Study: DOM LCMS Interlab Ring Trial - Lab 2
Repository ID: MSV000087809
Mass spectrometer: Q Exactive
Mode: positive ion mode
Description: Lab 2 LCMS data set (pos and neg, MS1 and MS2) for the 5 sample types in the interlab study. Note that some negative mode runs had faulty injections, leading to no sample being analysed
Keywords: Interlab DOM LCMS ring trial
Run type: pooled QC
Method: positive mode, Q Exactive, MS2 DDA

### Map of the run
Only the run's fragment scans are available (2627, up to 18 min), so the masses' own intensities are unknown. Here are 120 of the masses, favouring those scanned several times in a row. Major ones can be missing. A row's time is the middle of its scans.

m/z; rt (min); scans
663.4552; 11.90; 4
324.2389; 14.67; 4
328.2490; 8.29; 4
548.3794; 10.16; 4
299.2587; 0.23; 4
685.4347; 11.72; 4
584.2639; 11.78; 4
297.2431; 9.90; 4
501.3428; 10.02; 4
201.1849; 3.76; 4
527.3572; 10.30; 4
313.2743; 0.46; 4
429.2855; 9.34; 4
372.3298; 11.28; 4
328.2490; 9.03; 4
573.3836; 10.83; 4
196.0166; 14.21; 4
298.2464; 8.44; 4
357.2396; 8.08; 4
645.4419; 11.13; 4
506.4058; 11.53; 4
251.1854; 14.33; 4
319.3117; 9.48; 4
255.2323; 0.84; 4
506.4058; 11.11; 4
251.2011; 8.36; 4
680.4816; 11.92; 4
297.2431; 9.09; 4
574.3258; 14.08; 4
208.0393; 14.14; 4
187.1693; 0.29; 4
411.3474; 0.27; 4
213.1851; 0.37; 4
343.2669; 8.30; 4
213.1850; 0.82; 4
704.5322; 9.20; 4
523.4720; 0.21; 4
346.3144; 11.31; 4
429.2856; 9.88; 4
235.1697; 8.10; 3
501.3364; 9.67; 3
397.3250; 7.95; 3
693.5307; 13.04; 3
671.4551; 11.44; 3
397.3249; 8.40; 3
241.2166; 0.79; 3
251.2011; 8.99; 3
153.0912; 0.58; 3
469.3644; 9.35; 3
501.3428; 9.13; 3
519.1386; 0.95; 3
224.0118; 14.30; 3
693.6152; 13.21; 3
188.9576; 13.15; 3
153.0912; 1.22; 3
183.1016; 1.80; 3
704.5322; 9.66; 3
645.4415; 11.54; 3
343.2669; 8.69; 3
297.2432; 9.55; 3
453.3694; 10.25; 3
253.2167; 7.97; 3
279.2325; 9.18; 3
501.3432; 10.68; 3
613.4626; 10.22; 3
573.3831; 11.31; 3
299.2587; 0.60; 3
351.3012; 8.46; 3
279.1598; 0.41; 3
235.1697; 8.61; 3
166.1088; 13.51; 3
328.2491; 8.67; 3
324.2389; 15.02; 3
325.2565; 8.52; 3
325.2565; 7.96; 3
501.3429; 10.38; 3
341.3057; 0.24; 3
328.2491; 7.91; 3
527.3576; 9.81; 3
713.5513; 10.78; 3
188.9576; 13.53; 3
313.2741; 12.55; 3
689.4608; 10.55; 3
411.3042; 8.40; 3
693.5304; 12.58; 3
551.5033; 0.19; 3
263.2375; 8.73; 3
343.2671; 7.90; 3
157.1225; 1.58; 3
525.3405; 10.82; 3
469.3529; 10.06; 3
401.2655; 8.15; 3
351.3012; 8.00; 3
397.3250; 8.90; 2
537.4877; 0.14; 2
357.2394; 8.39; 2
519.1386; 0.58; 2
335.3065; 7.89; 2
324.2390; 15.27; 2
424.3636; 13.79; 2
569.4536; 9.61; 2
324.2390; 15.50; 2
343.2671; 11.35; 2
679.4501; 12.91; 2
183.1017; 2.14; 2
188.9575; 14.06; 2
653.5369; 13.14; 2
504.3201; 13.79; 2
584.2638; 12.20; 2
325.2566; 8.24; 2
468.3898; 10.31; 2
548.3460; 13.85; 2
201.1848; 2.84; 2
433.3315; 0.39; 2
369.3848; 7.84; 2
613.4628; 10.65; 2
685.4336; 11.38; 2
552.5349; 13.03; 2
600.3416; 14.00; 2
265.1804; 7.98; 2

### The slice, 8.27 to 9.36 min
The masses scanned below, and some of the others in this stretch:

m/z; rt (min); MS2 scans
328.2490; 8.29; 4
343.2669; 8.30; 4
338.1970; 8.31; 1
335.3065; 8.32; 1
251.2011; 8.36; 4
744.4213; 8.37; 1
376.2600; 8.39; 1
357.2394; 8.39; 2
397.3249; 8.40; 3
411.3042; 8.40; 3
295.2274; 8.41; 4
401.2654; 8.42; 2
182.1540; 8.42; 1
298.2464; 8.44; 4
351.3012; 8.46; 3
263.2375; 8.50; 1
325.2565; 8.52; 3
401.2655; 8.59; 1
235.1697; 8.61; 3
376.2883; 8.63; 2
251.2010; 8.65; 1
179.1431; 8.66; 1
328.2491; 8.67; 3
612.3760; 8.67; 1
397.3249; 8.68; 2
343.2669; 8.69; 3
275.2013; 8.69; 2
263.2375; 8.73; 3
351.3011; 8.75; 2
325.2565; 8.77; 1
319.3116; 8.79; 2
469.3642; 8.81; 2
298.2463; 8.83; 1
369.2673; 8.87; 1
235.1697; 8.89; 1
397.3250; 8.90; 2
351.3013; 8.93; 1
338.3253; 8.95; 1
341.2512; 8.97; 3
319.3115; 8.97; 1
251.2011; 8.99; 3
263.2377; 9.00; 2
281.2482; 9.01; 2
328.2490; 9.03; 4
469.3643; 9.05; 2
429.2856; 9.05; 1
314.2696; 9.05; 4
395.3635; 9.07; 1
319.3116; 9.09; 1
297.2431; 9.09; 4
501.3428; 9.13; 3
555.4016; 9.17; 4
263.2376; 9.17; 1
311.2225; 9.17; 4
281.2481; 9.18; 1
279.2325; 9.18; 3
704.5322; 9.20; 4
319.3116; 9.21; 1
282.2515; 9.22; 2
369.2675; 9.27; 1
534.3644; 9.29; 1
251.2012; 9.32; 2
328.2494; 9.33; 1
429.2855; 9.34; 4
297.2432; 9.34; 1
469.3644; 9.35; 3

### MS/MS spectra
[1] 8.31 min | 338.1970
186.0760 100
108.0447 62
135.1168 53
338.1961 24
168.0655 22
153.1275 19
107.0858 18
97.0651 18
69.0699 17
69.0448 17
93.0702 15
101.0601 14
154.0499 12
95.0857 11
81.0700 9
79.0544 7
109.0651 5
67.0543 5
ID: C18H28NO5+; most likely C18H27NO5 as [M+H]+. No structure assigned.
Fragment ions:
67.0543 C5H7+
69.0699 C5H9+
79.0544 C6H7+
81.0700 C6H9+
93.0702 C7H9+
95.0857 C7H11+
97.0651 C6H9O+
101.0601 C5H9O2+
107.0858 C8H11+
108.0447 C6H6NO+
109.0651 C7H9O+
135.1168 C10H15+
153.1275 C10H17O+
154.0499 C7H8NO3+
168.0655 C8H10NO3+
186.0760 C8H12NO4+
338.1961 precursor

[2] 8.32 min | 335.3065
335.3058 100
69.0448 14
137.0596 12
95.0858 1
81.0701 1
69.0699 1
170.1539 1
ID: C21H39N2O+; most likely C21H38N2O as [M+H]+. No structure assigned.
Fragment ions:
69.0448 C3H5N2+
81.0701 C6H9+
95.0858 C7H11+
335.3058 precursor

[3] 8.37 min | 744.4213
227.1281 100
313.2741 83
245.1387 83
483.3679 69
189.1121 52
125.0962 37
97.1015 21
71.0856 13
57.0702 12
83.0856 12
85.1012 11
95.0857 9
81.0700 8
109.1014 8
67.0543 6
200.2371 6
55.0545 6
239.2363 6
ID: A weak lead: SQDG 25:1;O2, C34H62O14S, [M+NH4]+.
Fragment ions:
55.0545 C4H7+
57.0702 C4H9+
67.0543 C5H7+
71.0856 C5H11+
81.0700 C6H9+
83.0856 C6H11+
85.1012 C6H13+
95.0857 C7H11+
97.1015 C7H13+
109.1014 C8H13+
125.0962 C8H13O+
189.1121 C9H17O4+
200.2371 C13H30N+
227.1281 C12H19O4+
245.1387 C12H21O5+
313.2741 C19H37O3+

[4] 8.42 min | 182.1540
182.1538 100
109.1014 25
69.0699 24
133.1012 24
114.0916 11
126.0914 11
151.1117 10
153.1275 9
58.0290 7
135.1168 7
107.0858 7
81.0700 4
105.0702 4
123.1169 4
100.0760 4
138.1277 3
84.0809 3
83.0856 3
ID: Composition C11H20NO+; not identified further.
Fragment ions:
58.0290 C2H4NO+
69.0699 C5H9+
81.0700 C6H9+
83.0856 C6H11+ (C5H9NO lost)
84.0809 C5H10N+ (C6H10O lost)
100.0760 C5H10NO+ (C6H10 lost)
105.0702 C8H9+
107.0858 C8H11+ (C3H9NO lost)
109.1014 C8H13+ (C3H7NO lost)
114.0916 C6H12NO+ (C5H8 lost)
126.0914 C7H12NO+ (C4H8 lost)
133.1012 C10H13+
135.1168 C10H15+ (CH5NO lost)
138.1277 C9H16N+ (C2H4O lost)
151.1117 C10H15O+ (CH5N lost)
153.1275 C10H17O+ (CH3N lost)
182.1538 precursor

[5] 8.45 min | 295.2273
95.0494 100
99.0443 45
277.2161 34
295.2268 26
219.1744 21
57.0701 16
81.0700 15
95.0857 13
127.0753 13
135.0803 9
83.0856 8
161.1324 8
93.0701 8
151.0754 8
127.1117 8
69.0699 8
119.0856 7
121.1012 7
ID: Composition C18H31O3+; not identified further.
Fragment ions:
57.0701 C4H9+
69.0699 C5H9+
81.0700 C6H9+
83.0856 C6H11+
93.0701 C7H9+
95.0494 C6H7O+
95.0857 C7H11+
99.0443 C5H7O2+
119.0856 C9H11+
127.0753 C7H11O2+
127.1117 C8H15O+
135.0803 C9H11O+
151.0754 C9H11O2+
161.1324 C12H17+
219.1744 C15H23O+ (C3H8O2 lost)
277.2161 C18H29O2+ (H2O lost)
295.2268 precursor

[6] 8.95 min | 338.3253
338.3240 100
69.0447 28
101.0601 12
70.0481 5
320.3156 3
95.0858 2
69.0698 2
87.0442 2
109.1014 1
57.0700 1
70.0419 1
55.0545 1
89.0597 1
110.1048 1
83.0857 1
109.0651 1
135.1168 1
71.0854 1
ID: Precursor loses H2O to 320.3156. Fragments with one fitting formula: 109.1014 C8H13+, 101.0601 C5H9O2+, 95.0858 C7H11+, 87.0442 C4H7O2+, 69.0698 C5H9+, 69.0447 C3H5N2+.

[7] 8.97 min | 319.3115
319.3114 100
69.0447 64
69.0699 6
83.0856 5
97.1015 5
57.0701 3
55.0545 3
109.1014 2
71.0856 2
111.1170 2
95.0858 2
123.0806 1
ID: Tentative composition C21H39N2+.
Fragment ions:
55.0545 C4H7+
57.0701 C4H9+
69.0447 C3H5N2+
69.0699 C5H9+
83.0856 C6H11+
97.1015 C7H13+
319.3114 precursor

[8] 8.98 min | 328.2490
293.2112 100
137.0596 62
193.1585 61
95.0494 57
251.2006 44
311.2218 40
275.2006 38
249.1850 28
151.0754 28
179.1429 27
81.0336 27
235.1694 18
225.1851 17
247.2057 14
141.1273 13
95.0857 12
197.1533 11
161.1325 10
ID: Composition C18H34NO4+; not identified further.
Fragment ions:
81.0336 C5H5O+
95.0494 C6H7O+
95.0857 C7H11+
137.0596 C8H9O2+
141.1273 C9H17O+
151.0754 C9H11O2+
161.1325 C12H17+
179.1429 C12H19O+
193.1585 C13H21O+
197.1533 C12H21O2+
225.1851 C14H25O2+
235.1694 C15H23O2+
247.2057 C17H27O+
249.1850 C16H25O2+
251.2006 C16H27O2+ (C2H7NO2 lost)
275.2006 C18H27O2+ (2 H2O + NH3 lost)
293.2112 C18H29O3+ (H2O + NH3 lost)
311.2218 C18H31O4+ (NH3 lost)

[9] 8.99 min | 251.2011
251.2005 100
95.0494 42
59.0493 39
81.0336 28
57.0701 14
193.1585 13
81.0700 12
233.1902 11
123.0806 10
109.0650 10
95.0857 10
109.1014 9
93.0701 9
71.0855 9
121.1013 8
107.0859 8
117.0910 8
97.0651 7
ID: Composition C16H27O2+; not identified further.
Fragment ions:
57.0701 C4H9+
59.0493 C3H7O+
71.0855 C5H11+
81.0336 C5H5O+
81.0700 C6H9+
93.0701 C7H9+
95.0494 C6H7O+
95.0857 C7H11+
97.0651 C6H9O+
107.0859 C8H11+
109.0650 C7H9O+
109.1014 C8H13+
117.0910 C6H13O2+
193.1585 C13H21O+ (C3H6O lost)
233.1902 C16H25O+ (H2O lost)
251.2005 precursor

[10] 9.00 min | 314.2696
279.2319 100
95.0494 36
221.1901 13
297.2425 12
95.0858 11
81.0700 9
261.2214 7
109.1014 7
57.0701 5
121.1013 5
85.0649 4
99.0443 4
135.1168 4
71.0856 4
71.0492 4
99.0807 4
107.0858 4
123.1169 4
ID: Composition C18H36NO3+; not identified further.
Fragment ions:
57.0701 C4H9+
71.0856 C5H11+
81.0700 C6H9+
85.0649 C5H9O+
95.0494 C6H7O+
95.0858 C7H11+
99.0443 C5H7O2+
109.1014 C8H13+
135.1168 C10H15+
221.1901 C15H25O+
261.2214 C18H29O+ (2 H2O + NH3 lost)
279.2319 C18H31O2+ (H2O + NH3 lost)
297.2425 C18H33O3+ (NH3 lost)

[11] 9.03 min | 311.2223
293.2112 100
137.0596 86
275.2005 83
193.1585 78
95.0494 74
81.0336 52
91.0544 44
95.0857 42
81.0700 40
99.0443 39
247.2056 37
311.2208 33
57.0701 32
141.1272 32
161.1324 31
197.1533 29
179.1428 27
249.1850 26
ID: Composition C18H31O4+; not identified further.
Fragment ions:
57.0701 C4H9+
81.0336 C5H5O+
81.0700 C6H9+
91.0544 C7H7+
95.0494 C6H7O+
95.0857 C7H11+
99.0443 C5H7O2+
137.0596 C8H9O2+
141.1272 C9H17O+
161.1324 C12H17+
179.1428 C12H19O+
193.1585 C13H21O+
197.1533 C12H21O2+
247.2056 C17H27O+ (CH2O2 + H2O lost)
249.1850 C16H25O2+ (C2H6O2 lost)
275.2005 C18H27O2+ (2 H2O lost)
293.2112 C18H29O3+ (H2O lost)
311.2208 precursor

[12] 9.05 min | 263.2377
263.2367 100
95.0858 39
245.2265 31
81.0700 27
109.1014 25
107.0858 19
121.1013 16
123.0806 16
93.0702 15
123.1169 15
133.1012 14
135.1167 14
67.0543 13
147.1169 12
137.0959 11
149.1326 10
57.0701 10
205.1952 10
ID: Composition C18H31O+; not identified further.
Fragment ions:
57.0701 C4H9+
67.0543 C5H7+
81.0700 C6H9+
93.0702 C7H9+
95.0858 C7H11+
107.0858 C8H11+
109.1014 C8H13+
133.1012 C10H13+
135.1167 C10H15+
137.0959 C9H13O+
147.1169 C11H15+
149.1326 C11H17+
205.1952 C15H25+ (C3H6O lost)
245.2265 C18H29+ (H2O lost)
263.2367 precursor

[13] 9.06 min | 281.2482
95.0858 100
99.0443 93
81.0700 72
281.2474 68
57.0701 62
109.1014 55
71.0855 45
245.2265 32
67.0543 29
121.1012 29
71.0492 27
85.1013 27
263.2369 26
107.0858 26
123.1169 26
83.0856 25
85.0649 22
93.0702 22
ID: Composition C18H33O2+; not identified further.
Fragment ions:
57.0701 C4H9+
67.0543 C5H7+
71.0492 C4H7O+
71.0855 C5H11+
81.0700 C6H9+
83.0856 C6H11+
85.0649 C5H9O+
85.1013 C6H13+
93.0702 C7H9+
95.0858 C7H11+
99.0443 C5H7O2+
107.0858 C8H11+
109.1014 C8H13+
245.2265 C18H29+ (2 H2O lost)
263.2369 C18H31O+ (H2O lost)
281.2474 precursor
Structure candidates for C18H32O2 [M+H]+, most likely first:
0.06 octadec-9-ene-2,5-dione, CCCCCCCCC=CCCCC(=O)CCC(C)=O
0.94 not listed

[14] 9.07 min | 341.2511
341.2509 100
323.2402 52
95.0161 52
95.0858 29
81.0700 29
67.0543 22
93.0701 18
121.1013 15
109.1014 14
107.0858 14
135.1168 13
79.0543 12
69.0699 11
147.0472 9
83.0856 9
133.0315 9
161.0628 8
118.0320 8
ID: Formula candidates: C20H37O2S+ 0.20. Precursor loses H2O to 323.2402. Fragments with one fitting formula: 135.1168 C10H15+, 109.1014 C8H13+, 107.0858 C8H11+, 95.0858 C7H11+, 93.0701 C7H9+, 83.0856 C6H11+, 81.0700 C6H9+, 79.0543 C6H7+, 69.0699 C5H9+, 67.0543 C5H7+.

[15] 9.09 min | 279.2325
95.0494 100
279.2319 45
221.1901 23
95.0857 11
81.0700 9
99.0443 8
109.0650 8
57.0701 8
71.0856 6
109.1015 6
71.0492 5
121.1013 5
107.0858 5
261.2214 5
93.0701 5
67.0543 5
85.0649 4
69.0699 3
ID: Composition C18H31O2+; not identified further.
Fragment ions:
57.0701 C4H9+
67.0543 C5H7+
71.0492 C4H7O+
71.0856 C5H11+
81.0700 C6H9+
85.0649 C5H9O+
93.0701 C7H9+
95.0494 C6H7O+
95.0857 C7H11+
99.0443 C5H7O2+
107.0858 C8H11+
109.0650 C7H9O+
109.1015 C8H13+
221.1901 C15H25O+ (C3H6O lost)
261.2214 C18H29O+ (H2O lost)
279.2319 precursor

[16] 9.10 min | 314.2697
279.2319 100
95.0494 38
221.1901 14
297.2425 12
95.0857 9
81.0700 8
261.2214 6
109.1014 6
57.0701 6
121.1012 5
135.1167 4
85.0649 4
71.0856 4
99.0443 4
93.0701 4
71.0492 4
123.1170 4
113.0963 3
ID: Composition C18H36NO3+; not identified further.
Fragment ions:
57.0701 C4H9+
81.0700 C6H9+
85.0649 C5H9O+
95.0494 C6H7O+
95.0857 C7H11+
109.1014 C8H13+
135.1167 C10H15+
221.1901 C15H25O+
261.2214 C18H29O+ (2 H2O + NH3 lost)
279.2319 C18H31O2+ (H2O + NH3 lost)
297.2425 C18H33O3+ (NH3 lost)

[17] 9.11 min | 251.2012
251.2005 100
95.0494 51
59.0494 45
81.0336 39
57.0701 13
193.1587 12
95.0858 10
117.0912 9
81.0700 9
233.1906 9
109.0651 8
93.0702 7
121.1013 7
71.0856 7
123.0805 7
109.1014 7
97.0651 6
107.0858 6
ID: Composition C16H27O2+; not identified further.
Fragment ions:
57.0701 C4H9+
59.0494 C3H7O+
71.0856 C5H11+
81.0336 C5H5O+
81.0700 C6H9+
93.0702 C7H9+
95.0494 C6H7O+
95.0858 C7H11+
97.0651 C6H9O+
107.0858 C8H11+
109.0651 C7H9O+
109.1014 C8H13+
117.0912 C6H13O2+
193.1587 C13H21O+ (C3H6O lost)
233.1906 C16H25O+ (H2O lost)
251.2005 precursor

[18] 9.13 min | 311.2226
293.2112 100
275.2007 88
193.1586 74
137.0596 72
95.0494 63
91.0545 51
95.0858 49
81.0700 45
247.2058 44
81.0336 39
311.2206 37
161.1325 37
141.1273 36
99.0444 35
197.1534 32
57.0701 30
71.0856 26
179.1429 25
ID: Composition C18H31O4+; not identified further.
Fragment ions:
57.0701 C4H9+
71.0856 C5H11+
81.0336 C5H5O+
81.0700 C6H9+
91.0545 C7H7+
95.0494 C6H7O+
95.0858 C7H11+
99.0444 C5H7O2+
137.0596 C8H9O2+
141.1273 C9H17O+
161.1325 C12H17+
179.1429 C12H19O+
193.1586 C13H21O+
197.1534 C12H21O2+
247.2058 C17H27O+ (CH2O2 + H2O lost)
275.2007 C18H27O2+ (2 H2O lost)
293.2112 C18H29O3+ (H2O lost)
311.2206 precursor

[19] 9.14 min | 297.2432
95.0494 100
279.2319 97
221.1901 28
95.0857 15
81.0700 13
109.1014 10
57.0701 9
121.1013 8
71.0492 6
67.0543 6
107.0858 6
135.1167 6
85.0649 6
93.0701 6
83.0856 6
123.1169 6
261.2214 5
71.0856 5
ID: Composition C18H33O3+; not identified further.
Fragment ions:
57.0701 C4H9+
67.0543 C5H7+
71.0492 C4H7O+
71.0856 C5H11+
81.0700 C6H9+
83.0856 C6H11+
85.0649 C5H9O+
93.0701 C7H9+
95.0494 C6H7O+
95.0857 C7H11+
107.0858 C8H11+
109.1014 C8H13+
135.1167 C10H15+
221.1901 C15H25O+ (C3H8O2 lost)
261.2214 C18H29O+ (2 H2O lost)
279.2319 C18H31O2+ (H2O lost)

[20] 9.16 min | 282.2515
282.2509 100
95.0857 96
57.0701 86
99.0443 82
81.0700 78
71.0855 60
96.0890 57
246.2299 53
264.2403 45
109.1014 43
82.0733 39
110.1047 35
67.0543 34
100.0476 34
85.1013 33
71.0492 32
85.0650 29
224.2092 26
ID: Composition C18H33O2+; not identified further. The selected precursor is its M+1 isotope peak.

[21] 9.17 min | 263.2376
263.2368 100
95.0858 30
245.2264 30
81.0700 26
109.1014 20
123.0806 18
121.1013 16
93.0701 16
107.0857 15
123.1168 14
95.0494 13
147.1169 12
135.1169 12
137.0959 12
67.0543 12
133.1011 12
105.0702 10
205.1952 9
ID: Composition C18H31O+; not identified further.
Fragment ions:
67.0543 C5H7+
81.0700 C6H9+
93.0701 C7H9+
95.0494 C6H7O+
95.0858 C7H11+
105.0702 C8H9+
107.0857 C8H11+
109.1014 C8H13+
133.1011 C10H13+
135.1169 C10H15+
137.0959 C9H13O+
147.1169 C11H15+
205.1952 C15H25+ (C3H6O lost)
245.2264 C18H29+ (H2O lost)
263.2368 precursor

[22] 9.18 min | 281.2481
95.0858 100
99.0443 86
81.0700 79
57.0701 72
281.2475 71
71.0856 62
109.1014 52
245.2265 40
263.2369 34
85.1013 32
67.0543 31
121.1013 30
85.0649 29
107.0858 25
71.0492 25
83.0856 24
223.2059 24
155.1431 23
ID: Composition C18H33O2+; not identified further.
Fragment ions:
57.0701 C4H9+
67.0543 C5H7+
71.0492 C4H7O+
71.0856 C5H11+
81.0700 C6H9+
83.0856 C6H11+
85.0649 C5H9O+
85.1013 C6H13+
95.0858 C7H11+
99.0443 C5H7O2+
107.0858 C8H11+
109.1014 C8H13+
155.1431 C10H19O+
223.2059 C15H27O+ (C3H6O lost)
245.2265 C18H29+ (2 H2O lost)
263.2369 C18H31O+ (H2O lost)
281.2475 precursor

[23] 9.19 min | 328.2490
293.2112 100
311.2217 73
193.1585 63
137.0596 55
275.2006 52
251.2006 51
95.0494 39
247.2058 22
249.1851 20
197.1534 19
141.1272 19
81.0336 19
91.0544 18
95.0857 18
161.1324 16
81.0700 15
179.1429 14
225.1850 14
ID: C18H34NO4+; most likely C18H30O4 as [M+NH4]+. No structure assigned.
Fragment ions:
81.0336 C5H5O+
81.0700 C6H9+
91.0544 C7H7+
95.0494 C6H7O+
95.0857 C7H11+
137.0596 C8H9O2+
141.1272 C9H17O+
161.1324 C12H17+
179.1429 C12H19O+
193.1585 C13H21O+
197.1534 C12H21O2+
225.1850 C14H25O2+
247.2058 C17H27O+
249.1851 C16H25O2+
251.2006 C16H27O2+ (C2H7NO2 lost)
275.2006 C18H27O2+ (2 H2O + NH3 lost)
293.2112 C18H29O3+ (H2O + NH3 lost)
311.2217 C18H31O4+ (NH3 lost)

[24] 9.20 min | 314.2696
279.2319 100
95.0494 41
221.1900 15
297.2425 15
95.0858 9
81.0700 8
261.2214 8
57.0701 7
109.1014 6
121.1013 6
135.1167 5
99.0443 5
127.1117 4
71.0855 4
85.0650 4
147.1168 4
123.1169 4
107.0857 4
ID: Composition C18H36NO3+; not identified further.
Fragment ions:
57.0701 C4H9+
71.0855 C5H11+
81.0700 C6H9+
95.0494 C6H7O+
95.0858 C7H11+
99.0443 C5H7O2+
109.1014 C8H13+
127.1117 C8H15O+
135.1167 C10H15+
221.1900 C15H25O+
261.2214 C18H29O+ (2 H2O + NH3 lost)
279.2319 C18H31O2+ (H2O + NH3 lost)
297.2425 C18H33O3+ (NH3 lost)

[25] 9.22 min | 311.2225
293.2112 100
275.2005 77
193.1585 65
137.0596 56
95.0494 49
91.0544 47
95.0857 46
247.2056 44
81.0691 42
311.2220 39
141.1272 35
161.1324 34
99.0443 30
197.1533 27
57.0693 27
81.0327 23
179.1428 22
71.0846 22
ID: Composition C18H31O4+; not identified further.
Fragment ions:
57.0693 C4H9+
81.0327 C5H5O+
81.0691 C6H9+
91.0544 C7H7+
95.0494 C6H7O+
95.0857 C7H11+
99.0443 C5H7O2+
137.0596 C8H9O2+
141.1272 C9H17O+
161.1324 C12H17+
179.1428 C12H19O+
193.1585 C13H21O+
197.1533 C12H21O2+
247.2056 C17H27O+ (CH2O2 + H2O lost)
275.2005 C18H27O2+ (2 H2O lost)
293.2112 C18H29O3+ (H2O lost)
311.2220 precursor

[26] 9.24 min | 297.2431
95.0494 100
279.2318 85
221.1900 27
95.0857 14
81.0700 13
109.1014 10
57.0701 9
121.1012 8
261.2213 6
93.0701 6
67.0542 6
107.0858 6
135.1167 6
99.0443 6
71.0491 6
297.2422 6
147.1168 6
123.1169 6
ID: Composition C18H33O3+; not identified further.
Fragment ions:
57.0701 C4H9+
67.0542 C5H7+
71.0491 C4H7O+
81.0700 C6H9+
93.0701 C7H9+
95.0494 C6H7O+
95.0857 C7H11+
99.0443 C5H7O2+
107.0858 C8H11+
109.1014 C8H13+
135.1167 C10H15+
147.1168 C11H15+
221.1900 C15H25O+ (C3H8O2 lost)
261.2213 C18H29O+ (2 H2O lost)
279.2318 C18H31O2+ (H2O lost)
297.2422 precursor

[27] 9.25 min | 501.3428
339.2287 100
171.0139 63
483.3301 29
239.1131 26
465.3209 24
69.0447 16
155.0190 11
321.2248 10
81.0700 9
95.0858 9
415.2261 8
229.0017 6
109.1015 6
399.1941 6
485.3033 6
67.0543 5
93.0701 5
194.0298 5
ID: Precursor loses 2 H2O to 465.3209. Fragments with one fitting formula: 109.1015 C8H13+, 95.0858 C7H11+, 93.0701 C7H9+, 81.0700 C6H9+, 69.0447 C3H5N2+, 67.0543 C5H7+.

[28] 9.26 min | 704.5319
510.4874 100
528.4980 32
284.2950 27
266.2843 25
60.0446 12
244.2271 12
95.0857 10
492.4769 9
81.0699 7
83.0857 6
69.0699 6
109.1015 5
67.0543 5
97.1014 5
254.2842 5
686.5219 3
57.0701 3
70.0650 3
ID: Composition C38H74NO10+; not identified further.

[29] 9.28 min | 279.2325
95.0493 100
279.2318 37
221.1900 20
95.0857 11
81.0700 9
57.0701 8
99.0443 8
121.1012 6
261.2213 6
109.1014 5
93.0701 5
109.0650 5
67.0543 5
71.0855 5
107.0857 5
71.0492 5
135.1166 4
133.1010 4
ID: Composition C18H31O2+; not identified further.
Fragment ions:
57.0701 C4H9+
67.0543 C5H7+
71.0492 C4H7O+
71.0855 C5H11+
81.0700 C6H9+
93.0701 C7H9+
95.0493 C6H7O+
95.0857 C7H11+
99.0443 C5H7O2+
107.0857 C8H11+
109.0650 C7H9O+
109.1014 C8H13+
221.1900 C15H25O+ (C3H6O lost)
261.2213 C18H29O+ (H2O lost)
279.2318 precursor

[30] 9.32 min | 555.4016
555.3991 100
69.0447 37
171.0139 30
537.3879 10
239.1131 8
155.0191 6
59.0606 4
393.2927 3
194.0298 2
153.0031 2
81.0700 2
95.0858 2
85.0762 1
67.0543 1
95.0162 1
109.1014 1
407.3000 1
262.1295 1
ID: Fragments with one fitting formula: 69.0447 C3H5N2+, 59.0606 C2H7N2+.

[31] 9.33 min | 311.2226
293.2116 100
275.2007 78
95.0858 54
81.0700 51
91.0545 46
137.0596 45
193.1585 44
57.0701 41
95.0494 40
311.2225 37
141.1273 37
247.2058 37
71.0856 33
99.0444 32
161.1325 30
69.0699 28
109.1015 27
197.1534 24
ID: Composition C18H31O4+; not identified further.
Fragment ions:
57.0701 C4H9+
69.0699 C5H9+
71.0856 C5H11+
81.0700 C6H9+
91.0545 C7H7+
95.0494 C6H7O+
95.0858 C7H11+
99.0444 C5H7O2+
109.1015 C8H13+
137.0596 C8H9O2+
141.1273 C9H17O+
161.1325 C12H17+
193.1585 C13H21O+
197.1534 C12H21O2+
247.2058 C17H27O+ (CH2O2 + H2O lost)
275.2007 C18H27O2+ (2 H2O lost)
293.2116 C18H29O3+ (H2O lost)
311.2225 precursor

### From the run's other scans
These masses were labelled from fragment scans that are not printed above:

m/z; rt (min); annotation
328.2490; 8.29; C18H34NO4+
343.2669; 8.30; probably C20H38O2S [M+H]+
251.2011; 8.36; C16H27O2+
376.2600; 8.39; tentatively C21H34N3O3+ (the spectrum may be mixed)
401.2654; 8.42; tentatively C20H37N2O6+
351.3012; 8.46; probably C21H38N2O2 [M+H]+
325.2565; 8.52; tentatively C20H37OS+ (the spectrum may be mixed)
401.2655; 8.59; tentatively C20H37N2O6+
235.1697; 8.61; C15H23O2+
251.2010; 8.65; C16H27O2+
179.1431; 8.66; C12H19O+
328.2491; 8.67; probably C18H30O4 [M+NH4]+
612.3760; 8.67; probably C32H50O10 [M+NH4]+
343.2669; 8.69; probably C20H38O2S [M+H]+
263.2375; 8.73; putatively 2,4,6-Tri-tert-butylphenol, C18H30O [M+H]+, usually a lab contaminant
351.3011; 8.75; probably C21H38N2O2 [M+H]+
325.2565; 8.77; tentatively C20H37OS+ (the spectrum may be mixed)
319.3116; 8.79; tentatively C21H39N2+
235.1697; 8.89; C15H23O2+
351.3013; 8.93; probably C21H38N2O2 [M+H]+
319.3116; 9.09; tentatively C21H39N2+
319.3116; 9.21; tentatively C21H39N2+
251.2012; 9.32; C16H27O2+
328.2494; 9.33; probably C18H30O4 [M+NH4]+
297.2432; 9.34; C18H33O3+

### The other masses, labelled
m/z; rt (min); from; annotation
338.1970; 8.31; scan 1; probably C18H27NO5 [M+H]+
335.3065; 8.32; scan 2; probably C21H38N2O [M+H]+
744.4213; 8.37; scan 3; tentatively SQDG 25:1;O2, C34H62O14S [M+NH4]+
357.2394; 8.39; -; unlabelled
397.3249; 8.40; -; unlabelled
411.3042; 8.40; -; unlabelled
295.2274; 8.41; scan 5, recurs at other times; C18H31O3+ (perhaps background, or a peak's tail)
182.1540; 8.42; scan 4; C11H20NO+
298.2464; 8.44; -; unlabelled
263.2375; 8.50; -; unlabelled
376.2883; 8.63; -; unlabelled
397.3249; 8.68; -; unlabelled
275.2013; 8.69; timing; probably [M+H-2H2O]+ of the molecule that gives 328.2491 (C18H30O4)
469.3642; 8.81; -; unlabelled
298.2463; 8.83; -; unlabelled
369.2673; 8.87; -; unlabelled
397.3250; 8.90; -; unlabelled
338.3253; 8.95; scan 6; unlabelled
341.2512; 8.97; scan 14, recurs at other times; unlabelled (perhaps background, or a peak's tail)
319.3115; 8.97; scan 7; tentatively C21H39N2+
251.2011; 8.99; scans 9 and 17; C16H27O2+
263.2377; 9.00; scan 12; C18H31O+
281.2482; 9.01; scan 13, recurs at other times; C18H33O2+ (perhaps background, or a peak's tail)
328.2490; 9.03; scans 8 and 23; probably C18H30O4 [M+NH4]+
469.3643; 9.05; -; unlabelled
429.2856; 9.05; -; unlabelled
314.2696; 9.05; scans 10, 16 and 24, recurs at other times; C18H36NO3+ (perhaps background, or a peak's tail)
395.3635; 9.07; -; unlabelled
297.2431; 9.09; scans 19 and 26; C18H33O3+
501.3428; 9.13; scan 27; unlabelled
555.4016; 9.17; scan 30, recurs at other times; unlabelled (perhaps background, or a peak's tail)
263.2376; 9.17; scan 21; C18H31O+
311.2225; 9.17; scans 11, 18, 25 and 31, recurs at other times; C18H31O4+ (perhaps background, or a peak's tail)
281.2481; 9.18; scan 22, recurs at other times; C18H33O2+ (perhaps background, or a peak's tail)
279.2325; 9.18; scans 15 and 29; C18H31O2+
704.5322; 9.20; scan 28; probably C38H74NO10+
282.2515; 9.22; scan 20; perhaps an isotope peak of C18H33O2+
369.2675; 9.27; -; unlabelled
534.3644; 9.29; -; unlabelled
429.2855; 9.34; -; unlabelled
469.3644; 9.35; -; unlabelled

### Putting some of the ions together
- At 8.67 min, 2 masses probably come from one molecule, C18H30O4: 328.2491 [M+NH4]+ and 275.2013 [M+H-2H2O]+.